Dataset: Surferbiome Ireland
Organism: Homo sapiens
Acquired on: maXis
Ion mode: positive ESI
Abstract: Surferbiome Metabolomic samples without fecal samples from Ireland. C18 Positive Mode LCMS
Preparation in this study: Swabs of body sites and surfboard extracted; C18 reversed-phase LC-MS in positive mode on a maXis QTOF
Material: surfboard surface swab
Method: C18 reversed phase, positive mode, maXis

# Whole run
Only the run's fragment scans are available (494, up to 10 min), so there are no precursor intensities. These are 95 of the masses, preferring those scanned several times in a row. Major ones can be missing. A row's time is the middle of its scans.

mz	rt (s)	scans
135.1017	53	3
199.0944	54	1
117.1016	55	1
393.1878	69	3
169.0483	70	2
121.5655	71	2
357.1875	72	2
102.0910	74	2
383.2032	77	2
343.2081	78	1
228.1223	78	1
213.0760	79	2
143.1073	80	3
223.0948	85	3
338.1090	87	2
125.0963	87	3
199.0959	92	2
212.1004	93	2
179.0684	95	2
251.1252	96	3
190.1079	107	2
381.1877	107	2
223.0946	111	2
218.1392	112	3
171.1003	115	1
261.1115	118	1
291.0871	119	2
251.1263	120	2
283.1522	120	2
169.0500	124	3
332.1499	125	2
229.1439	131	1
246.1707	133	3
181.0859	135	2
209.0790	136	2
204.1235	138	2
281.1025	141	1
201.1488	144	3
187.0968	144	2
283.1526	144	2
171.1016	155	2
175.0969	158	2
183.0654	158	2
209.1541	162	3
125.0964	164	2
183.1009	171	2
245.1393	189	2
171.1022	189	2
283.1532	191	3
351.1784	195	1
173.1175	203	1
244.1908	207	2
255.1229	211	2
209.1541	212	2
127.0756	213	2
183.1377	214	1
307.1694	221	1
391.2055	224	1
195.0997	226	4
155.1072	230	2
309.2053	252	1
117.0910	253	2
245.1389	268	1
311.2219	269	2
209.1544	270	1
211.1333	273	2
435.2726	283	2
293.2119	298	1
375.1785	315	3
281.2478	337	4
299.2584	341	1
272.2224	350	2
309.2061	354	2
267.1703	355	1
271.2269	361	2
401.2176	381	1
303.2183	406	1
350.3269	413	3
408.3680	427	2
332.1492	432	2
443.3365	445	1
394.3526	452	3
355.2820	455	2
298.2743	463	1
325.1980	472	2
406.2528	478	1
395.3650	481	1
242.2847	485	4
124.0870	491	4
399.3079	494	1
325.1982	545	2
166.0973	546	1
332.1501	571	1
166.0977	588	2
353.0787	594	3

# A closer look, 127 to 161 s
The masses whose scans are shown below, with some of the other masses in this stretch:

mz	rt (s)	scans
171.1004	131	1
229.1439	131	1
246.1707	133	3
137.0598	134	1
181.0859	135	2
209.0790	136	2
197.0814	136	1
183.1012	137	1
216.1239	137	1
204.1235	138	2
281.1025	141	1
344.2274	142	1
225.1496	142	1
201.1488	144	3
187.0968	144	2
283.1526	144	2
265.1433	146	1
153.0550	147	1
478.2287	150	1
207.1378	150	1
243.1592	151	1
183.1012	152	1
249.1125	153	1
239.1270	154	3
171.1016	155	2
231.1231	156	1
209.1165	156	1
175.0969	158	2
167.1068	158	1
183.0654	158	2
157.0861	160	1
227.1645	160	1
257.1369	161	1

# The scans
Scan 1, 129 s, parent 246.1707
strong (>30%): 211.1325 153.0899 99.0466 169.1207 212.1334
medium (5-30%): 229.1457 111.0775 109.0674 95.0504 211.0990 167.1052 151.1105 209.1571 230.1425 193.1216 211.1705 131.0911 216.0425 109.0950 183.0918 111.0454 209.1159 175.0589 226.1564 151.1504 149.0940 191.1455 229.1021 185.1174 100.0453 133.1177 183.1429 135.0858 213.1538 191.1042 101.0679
The ion is C12H24NO4+. A better scan would help confirm this. Much of the strong signal is not assigned to this ion.

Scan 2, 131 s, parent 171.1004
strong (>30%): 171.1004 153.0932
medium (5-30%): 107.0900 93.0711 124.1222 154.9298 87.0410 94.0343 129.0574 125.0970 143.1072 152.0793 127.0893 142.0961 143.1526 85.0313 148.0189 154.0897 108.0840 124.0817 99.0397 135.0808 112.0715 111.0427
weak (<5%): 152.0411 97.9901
Fragments with one fitting formula: 143.1072 C8H15O2+.

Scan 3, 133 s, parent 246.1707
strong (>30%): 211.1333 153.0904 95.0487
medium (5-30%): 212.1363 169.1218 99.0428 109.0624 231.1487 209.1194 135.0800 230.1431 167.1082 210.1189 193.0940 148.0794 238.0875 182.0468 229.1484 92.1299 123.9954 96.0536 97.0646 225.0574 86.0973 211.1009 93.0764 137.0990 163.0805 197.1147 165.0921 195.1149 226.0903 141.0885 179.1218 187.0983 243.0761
The ion is C12H24NO4+. Estimated probability 0.98.
Annotated peaks: m/z 211.1333 C12H19O3+; m/z 169.1218 C10H17O2+; m/z 153.0904 C9H13O2+; m/z 135.0800 C9H11O+; m/z 97.0646 C6H9O+; m/z 95.0487 C6H7O+; m/z 86.0973 C5H12N+

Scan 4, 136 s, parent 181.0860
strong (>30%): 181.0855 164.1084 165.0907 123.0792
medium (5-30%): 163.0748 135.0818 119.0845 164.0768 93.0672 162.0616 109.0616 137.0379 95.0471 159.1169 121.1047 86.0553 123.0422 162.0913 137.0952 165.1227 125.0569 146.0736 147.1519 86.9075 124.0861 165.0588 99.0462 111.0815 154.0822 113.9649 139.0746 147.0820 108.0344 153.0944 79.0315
Likely formula C10H12O3 ([M+H]+, ion C10H13O3+).

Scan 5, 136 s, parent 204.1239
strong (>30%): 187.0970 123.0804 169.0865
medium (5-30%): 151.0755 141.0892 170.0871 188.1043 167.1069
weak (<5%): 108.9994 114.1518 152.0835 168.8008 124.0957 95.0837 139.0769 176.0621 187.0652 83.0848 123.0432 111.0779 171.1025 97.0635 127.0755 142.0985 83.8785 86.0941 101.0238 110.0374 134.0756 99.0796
Likely formula C9H14O4 ([M+NH4]+, ion C9H18NO4+). Estimated probability 0.93.
Annotated peaks: m/z 187.0970 C9H15O4+; m/z 169.0865 C9H13O3+; m/z 151.0755 C9H11O2+; m/z 123.0804 C8H11O+

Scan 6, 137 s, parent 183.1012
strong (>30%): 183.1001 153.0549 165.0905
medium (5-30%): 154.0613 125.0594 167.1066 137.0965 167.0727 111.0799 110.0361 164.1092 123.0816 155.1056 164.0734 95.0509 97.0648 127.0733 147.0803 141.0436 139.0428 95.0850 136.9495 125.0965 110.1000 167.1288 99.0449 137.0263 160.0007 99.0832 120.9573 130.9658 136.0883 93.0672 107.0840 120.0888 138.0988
The ion is C10H15O3+.

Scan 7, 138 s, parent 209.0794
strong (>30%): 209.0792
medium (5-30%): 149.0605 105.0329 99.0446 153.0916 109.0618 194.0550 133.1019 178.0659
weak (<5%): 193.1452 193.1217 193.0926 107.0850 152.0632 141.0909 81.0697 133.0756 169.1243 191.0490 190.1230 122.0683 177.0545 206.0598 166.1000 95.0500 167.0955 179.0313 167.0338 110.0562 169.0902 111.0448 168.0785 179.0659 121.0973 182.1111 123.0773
Elutes with scan 5, and together they fit one molecule, C9H14O4, as [M+NH4]+ there and [M+Na]+ here. So this ion is probably C9H14NaO4+.
Annotated peaks: m/z 209.0792 C9H14NaO4+ (precursor); m/z 179.0313 C7H8NaO4+; m/z 168.0785 C9H12O3+•; m/z 149.0605 C9H9O2+; m/z 141.0909 C8H13O2+; m/z 123.0773 C6H12NaO+; m/z 111.0448 C6H7O2+; m/z 109.0618 C5H10NaO+; m/z 107.0850 C8H11+; m/z 105.0329 C7H5O+; m/z 99.0446 C5H7O2+; m/z 95.0500 C6H7O+; m/z 81.0697 C6H9+

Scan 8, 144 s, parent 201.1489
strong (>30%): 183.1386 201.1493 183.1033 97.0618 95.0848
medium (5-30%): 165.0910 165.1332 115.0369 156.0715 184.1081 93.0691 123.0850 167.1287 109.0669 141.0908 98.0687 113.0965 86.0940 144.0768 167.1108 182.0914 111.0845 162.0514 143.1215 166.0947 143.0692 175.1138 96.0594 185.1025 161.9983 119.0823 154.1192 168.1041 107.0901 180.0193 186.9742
Ion formula probably C11H21O3+. Much of the strong signal is not assigned to this ion.

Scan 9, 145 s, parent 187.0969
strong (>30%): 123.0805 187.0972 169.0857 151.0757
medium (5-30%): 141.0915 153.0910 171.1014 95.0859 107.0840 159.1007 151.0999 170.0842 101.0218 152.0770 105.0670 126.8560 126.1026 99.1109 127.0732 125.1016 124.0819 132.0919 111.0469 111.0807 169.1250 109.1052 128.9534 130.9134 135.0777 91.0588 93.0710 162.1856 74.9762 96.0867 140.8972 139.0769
The ion is C9H15O4+. Estimated probability 0.99.
Annotated peaks: m/z 187.0972 C9H15O4+ (precursor); m/z 169.0857 C9H13O3+; m/z 159.1007 C8H15O3+; m/z 151.0757 C9H11O2+; m/z 141.0915 C8H13O2+; m/z 123.0805 C8H11O+; m/z 111.0807 C7H11O+; m/z 95.0859 C7H11+

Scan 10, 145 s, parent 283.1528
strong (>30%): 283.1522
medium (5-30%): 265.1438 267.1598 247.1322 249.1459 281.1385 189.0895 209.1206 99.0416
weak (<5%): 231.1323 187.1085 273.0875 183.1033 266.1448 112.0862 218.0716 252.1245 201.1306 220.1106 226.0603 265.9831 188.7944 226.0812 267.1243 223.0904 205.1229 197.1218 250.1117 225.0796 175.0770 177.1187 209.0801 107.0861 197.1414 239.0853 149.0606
Candidate ion formulas, none certain: C15H23O5+ 0.56. If right, neutral C15H22O5, [M+H]+. Under C15H23O5+: fragments: 267.1243 C14H19O5+, 265.1438 C15H21O4+, 247.1322 C15H19O3+, 209.0801 C11H13O4+, 205.1229 C13H17O2+, 149.0606 C9H9O2+, 107.0861 C8H11+. Losses from the precursor: 2 H2O to 247.1322.

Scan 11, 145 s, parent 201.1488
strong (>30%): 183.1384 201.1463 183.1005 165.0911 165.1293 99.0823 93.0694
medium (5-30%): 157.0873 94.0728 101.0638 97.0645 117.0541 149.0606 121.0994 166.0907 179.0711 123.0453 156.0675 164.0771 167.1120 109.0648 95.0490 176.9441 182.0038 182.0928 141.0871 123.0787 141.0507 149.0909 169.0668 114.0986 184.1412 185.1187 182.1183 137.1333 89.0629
Losses from the precursor: H2O to 183.1384, CH2O2 + H2O to 137.1333. Fragments with one fitting formula: 137.1333 C10H17+, 117.0541 C5H9O3+.

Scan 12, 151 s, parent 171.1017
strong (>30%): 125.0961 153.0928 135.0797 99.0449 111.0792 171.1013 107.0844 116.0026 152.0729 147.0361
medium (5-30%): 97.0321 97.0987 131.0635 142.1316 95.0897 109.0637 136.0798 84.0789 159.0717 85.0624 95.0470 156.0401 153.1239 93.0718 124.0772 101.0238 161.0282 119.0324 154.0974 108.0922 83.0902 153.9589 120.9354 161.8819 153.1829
Losses from the precursor: 2 H2O to 135.0797, CH2O2 to 125.0961, C2H4O2 to 111.0792, CH2O2 + H2O to 107.0844. Fragments with one fitting formula: 101.0238 C4H5O3+, 99.0449 C5H7O2+.

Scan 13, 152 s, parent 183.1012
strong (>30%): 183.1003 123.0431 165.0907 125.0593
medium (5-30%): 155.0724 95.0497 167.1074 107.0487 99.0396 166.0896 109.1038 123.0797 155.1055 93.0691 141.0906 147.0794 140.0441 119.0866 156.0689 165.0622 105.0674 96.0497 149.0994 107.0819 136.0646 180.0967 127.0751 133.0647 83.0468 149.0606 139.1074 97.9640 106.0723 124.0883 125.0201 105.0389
The ion is C10H15O3+. Estimated probability 0.97.
Candidates for C10H14O3 [M+H]+, with the chance of each: Ramulosin, CC1CC2CCCC(O)=C2C(=O)O1 (0.13); Xylariolide D, CCCC(O)c1ccc(=O)oc1C (0.03); not listed (0.84)
Annotated peaks: m/z 183.1003 C10H15O3+ (precursor); m/z 165.0907 C10H13O2+; m/z 149.0606 C9H9O2+; m/z 141.0906 C8H13O2+; m/z 133.0647 C9H9O+; m/z 127.0751 C7H11O2+; m/z 125.0593 C7H9O2+; m/z 123.0797 C8H11O+; m/z 123.0431 C7H7O2+; m/z 107.0487 C7H7O+; m/z 95.0497 C6H7O+; m/z 93.0691 C7H9+

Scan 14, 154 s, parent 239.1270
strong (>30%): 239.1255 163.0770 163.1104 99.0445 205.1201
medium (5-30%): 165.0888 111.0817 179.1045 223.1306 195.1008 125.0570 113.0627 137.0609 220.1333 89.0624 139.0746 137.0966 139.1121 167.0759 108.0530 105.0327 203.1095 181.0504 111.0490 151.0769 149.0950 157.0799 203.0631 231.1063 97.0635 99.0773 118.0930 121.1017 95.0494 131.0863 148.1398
Losses from the precursor: C2H4O2 to 179.1045. Fragments with one fitting formula: 139.1121 C9H15O+, 137.0966 C9H13O+, 131.0863 C10H11+, 121.1017 C9H13+, 99.0445 C5H7O2+.

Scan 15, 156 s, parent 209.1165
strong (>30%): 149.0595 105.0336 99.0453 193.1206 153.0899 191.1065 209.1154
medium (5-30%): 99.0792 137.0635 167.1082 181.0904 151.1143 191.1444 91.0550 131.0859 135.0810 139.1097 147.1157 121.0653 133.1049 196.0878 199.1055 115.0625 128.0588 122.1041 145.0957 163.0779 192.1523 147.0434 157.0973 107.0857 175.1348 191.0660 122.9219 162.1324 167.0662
Ion formula probably C12H17O3+. May be an in-source fragment.

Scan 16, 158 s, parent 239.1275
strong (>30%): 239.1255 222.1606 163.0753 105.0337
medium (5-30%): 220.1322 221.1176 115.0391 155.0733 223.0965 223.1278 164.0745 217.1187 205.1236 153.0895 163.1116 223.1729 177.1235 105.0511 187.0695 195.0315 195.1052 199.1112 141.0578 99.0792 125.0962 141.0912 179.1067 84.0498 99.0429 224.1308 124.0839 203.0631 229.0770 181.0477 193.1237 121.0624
Losses from the precursor: H2O to 221.1176, C2H4O2 to 179.1067. Fragments with one fitting formula: 115.0391 C5H7O3+.

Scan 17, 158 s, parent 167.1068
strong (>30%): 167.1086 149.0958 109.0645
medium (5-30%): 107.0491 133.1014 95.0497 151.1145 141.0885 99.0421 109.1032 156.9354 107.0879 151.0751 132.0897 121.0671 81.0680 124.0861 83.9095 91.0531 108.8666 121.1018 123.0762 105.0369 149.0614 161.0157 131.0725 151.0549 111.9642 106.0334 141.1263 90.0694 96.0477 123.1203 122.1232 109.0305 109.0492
Candidate ion formulas, none certain: C10H15O2+ 0.81. If right, neutral C10H14O2, [M+H]+. Under C10H15O2+: fragments: 151.0751 C9H11O2+, 149.0958 C10H13O+, 121.1018 C9H13+, 109.0645 C7H9O+, 107.0491 C7H7O+, 95.0497 C6H7O+. Losses from the precursor: H2O to 149.0958, CH2O2 to 121.1018.

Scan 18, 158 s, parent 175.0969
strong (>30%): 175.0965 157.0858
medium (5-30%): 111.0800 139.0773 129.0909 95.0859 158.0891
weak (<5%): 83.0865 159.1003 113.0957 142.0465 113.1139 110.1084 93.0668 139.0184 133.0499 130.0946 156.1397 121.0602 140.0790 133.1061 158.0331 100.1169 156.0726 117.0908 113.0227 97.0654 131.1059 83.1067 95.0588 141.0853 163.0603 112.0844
Tentatively Suberic acid, O=C(O)CCCCCCC(=O)O or a related isomer (C8H14O4, [M+H]+). Estimated probability 0.61. Class: Fatty Acyls.
Candidates for C8H14O4 [M+H]+, with the chance of each: Suberic acid, O=C(O)CCCCCCC(=O)O (0.37); not listed (0.63)
Annotated peaks: m/z 175.0965 C8H15O4+ (precursor); m/z 157.0858 C8H13O3+; m/z 133.0499 C5H9O4+; m/z 129.0909 C7H13O2+; m/z 113.0957 C7H13O+; m/z 111.0800 C7H11O+; m/z 95.0859 C7H11+; m/z 83.0865 C6H11+

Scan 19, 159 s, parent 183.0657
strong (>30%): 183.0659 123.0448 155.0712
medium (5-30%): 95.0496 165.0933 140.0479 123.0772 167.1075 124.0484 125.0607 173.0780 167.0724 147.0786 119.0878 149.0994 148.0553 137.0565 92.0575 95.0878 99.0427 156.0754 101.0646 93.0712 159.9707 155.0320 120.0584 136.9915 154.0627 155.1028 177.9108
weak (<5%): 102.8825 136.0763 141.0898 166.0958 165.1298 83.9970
Tentatively Syringaldehyde, COc1cc(C=O)cc(OC)c1O or a related isomer (C9H10O4, [M+H]+). Estimated probability 0.52.
Candidates for C9H10O4 [M+H]+, with the chance of each: Syringaldehyde, COc1cc(C=O)cc(OC)c1O (0.32); 2-hydroxy-4,6-dimethoxybenzaldehyde, COc1cc(O)c(C=O)c(OC)c1 (0.09); 4,5-dihydroxy-2-methoxy-3-methylbenzaldehyde, COc1c(C=O)cc(O)c(O)c1C (0.06); not listed (0.53)
Annotated peaks: m/z 183.0659 C9H11O4+ (precursor); m/z 155.0712 C8H11O3+; m/z 125.0607 C7H9O2+; m/z 123.0448 C7H7O2+; m/z 95.0496 C6H7O+

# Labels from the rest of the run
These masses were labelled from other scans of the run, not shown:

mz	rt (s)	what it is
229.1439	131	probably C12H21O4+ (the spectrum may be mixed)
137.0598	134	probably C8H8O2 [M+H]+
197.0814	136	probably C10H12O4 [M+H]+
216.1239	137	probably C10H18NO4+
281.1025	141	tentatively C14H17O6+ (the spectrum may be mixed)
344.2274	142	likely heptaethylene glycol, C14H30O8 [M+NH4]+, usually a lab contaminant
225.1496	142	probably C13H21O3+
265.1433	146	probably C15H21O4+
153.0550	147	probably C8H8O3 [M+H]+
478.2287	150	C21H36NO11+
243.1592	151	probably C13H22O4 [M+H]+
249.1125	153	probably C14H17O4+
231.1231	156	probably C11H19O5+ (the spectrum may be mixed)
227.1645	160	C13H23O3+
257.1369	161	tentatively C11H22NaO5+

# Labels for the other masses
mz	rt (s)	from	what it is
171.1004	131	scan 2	unlabelled
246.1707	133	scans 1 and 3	probably C12H24NO4+ (the spectrum may be mixed)
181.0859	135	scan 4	probably C10H12O3 [M+H]+
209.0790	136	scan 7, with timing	probably [M+Na]+ of the molecule that gives 204.1235 (C9H14O4)
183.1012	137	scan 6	probably C10H15O3+
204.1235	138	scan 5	probably C9H14O4 [M+NH4]+
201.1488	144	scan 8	tentatively C11H21O3+ (the spectrum may be mixed)
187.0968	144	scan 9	C9H15O4+
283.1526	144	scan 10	unlabelled
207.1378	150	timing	probably [M+H-2H2O]+ of the molecule that gives 243.1592 (C13H22O4)
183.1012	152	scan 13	C10H15O3+
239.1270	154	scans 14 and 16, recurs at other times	unlabelled (perhaps background, or a peak's tail)
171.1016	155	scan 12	unlabelled
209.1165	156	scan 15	tentatively C12H17O3+
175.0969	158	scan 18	tentatively Suberic acid or an isomer, C8H14O4 [M+H]+
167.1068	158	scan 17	unlabelled
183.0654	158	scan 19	tentatively Syringaldehyde or an isomer, C9H10O4 [M+H]+
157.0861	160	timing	probably [M+H-H2O]+ of the molecule that gives 175.0969 (tentatively Suberic acid or an isomer)

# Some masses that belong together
- At 138 s, 2 masses probably come from one molecule, C9H14O4: 204.1235 [M+NH4]+ and 209.0790 [M+Na]+.
- At 151 s, 2 masses probably come from one molecule, C13H22O4: 243.1592 [M+H]+ and 207.1378 [M+H-2H2O]+.
- At 158 s, 2 masses probably come from one molecule, tentatively Suberic acid or an isomer (C8H14O4): 175.0969 [M+H]+ and 157.0861 [M+H-H2O]+.